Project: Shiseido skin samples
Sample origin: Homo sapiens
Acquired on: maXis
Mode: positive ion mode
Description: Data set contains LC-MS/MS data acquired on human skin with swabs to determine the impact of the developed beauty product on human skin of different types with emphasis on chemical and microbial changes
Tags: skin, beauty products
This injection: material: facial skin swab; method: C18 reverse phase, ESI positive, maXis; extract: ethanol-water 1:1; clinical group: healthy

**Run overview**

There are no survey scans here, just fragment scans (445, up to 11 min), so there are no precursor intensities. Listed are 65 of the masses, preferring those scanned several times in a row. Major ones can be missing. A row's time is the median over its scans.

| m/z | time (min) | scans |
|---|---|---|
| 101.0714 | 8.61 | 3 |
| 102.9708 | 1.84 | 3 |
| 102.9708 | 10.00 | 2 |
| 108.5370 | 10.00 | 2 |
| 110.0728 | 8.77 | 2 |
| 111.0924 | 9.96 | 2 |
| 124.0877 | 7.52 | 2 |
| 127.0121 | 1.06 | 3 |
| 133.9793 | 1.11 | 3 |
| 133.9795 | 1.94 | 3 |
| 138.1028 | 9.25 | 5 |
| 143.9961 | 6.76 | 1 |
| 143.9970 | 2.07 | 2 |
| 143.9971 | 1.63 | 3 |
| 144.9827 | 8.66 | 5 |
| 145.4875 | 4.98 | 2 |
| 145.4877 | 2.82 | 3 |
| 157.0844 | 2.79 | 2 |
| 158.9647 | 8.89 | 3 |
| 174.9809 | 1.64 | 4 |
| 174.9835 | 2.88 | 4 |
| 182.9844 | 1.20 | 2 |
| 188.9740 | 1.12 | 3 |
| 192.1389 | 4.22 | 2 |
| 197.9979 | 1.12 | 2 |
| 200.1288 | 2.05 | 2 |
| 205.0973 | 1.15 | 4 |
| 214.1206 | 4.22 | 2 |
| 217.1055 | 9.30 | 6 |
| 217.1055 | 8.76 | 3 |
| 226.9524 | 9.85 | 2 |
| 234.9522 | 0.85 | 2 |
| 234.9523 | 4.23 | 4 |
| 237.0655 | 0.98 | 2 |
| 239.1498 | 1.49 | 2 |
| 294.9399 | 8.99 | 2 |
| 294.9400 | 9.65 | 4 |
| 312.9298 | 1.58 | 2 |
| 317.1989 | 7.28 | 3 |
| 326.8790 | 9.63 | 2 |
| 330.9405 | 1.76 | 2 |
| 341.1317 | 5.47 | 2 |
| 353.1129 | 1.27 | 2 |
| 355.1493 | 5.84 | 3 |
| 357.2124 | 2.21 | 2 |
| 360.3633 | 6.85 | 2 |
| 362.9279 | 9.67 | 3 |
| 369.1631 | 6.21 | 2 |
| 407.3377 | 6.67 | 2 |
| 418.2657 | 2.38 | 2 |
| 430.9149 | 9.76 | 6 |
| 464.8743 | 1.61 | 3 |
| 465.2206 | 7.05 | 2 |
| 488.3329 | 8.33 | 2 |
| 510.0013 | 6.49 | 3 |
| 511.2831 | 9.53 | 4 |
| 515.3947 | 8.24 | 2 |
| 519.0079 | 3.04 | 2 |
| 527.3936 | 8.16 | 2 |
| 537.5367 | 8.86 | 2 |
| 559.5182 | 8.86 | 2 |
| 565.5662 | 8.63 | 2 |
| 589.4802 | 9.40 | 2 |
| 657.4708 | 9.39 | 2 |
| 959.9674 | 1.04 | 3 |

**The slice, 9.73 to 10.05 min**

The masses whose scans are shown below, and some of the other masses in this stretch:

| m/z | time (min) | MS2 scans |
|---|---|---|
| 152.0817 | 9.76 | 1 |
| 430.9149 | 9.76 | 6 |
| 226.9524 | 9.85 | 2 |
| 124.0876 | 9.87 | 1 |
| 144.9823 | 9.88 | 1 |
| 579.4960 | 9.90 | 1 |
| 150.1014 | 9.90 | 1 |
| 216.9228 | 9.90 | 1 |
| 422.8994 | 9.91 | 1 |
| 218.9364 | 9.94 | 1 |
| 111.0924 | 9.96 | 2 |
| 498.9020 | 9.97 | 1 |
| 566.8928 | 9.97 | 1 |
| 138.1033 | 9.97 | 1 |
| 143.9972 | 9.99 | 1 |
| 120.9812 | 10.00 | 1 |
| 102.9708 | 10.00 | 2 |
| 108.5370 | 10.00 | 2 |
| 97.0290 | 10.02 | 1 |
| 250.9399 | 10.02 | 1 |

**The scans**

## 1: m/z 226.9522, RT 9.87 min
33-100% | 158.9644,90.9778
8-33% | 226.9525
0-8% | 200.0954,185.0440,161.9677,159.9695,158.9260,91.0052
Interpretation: Reads as salt cluster ion.

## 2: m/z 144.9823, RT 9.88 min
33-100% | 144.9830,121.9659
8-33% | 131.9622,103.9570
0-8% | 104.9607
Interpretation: Reads as inorganic or metal-containing ion.

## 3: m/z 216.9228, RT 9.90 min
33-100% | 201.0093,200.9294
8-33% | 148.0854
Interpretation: Best ion formula, uncertain: C5H4Cl3O3+.

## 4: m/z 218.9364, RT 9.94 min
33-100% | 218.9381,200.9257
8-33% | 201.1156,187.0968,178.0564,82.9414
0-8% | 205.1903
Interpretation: Reads as inorganic or metal-containing ion. This scan alone may not settle the call.

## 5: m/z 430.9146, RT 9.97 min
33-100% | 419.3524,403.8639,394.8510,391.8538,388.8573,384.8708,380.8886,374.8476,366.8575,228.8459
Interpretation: Reads as salt cluster ion. This scan alone may not settle the call.

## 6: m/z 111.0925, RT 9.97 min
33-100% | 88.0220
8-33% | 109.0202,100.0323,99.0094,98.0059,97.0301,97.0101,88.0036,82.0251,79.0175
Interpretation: Best ion formula, uncertain: C6H11N2+. Some main peaks are unassigned, so the spectrum may be mixed.

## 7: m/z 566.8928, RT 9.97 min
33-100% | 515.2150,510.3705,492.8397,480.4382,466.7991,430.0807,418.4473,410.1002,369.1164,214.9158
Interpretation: Reads as salt cluster ion. This scan alone may not settle the call.

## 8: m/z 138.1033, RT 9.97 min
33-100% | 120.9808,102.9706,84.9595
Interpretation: Likely formula C7H11N3 ([M+H]+, ion C7H12N3+). Some main peaks are unassigned, so the spectrum may be mixed.

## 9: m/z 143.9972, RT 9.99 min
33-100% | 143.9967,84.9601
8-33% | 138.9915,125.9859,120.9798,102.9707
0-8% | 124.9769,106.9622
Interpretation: Probably not a sample metabolite as such: calcium adduct ion, CaC4H5N2Na+.

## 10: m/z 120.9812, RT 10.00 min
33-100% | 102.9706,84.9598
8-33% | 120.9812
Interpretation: Neutral losses: H2O to 102.9706, 2 H2O to 84.9598.

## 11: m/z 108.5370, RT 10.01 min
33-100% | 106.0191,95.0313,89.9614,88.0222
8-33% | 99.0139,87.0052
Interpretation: Reads as inorganic or metal-containing ion. This scan alone may not settle the call.

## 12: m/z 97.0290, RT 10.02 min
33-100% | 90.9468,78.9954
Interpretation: Best ion formula, uncertain: C5H5O2+. This scan alone may not settle the call.

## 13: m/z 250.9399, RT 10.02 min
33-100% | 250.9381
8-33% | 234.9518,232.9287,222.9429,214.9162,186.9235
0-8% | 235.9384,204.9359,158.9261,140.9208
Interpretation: Reads as inorganic or metal-containing ion.

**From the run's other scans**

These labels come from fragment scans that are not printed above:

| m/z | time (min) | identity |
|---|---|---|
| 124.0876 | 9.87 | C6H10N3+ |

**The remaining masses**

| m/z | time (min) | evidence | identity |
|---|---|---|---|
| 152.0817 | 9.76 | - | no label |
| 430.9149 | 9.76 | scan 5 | probably a salt cluster ion |
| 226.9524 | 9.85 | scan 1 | probably a salt cluster ion |
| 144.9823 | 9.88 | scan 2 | probably an inorganic or metal-containing ion |
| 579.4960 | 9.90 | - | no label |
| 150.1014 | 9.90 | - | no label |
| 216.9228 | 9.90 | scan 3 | tentatively C5H4Cl3O3+ |
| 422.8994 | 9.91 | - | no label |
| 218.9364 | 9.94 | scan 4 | probably an inorganic or metal-containing ion |
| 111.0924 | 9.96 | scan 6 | tentatively C6H11N2+ (the spectrum may be mixed) |
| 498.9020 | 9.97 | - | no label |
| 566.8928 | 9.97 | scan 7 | probably a salt cluster ion |
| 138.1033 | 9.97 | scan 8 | probably C7H11N3 [M+H]+ (the spectrum may be mixed) |
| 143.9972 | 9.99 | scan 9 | probably a calcium adduct ion |
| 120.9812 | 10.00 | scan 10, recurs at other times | no label (perhaps background, or a peak's tail) |
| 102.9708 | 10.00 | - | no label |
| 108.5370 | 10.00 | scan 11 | probably an inorganic or metal-containing ion |
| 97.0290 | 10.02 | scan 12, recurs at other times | tentatively C5H5O2+ (perhaps background, or a peak's tail) |
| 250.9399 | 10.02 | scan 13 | probably an inorganic or metal-containing ion |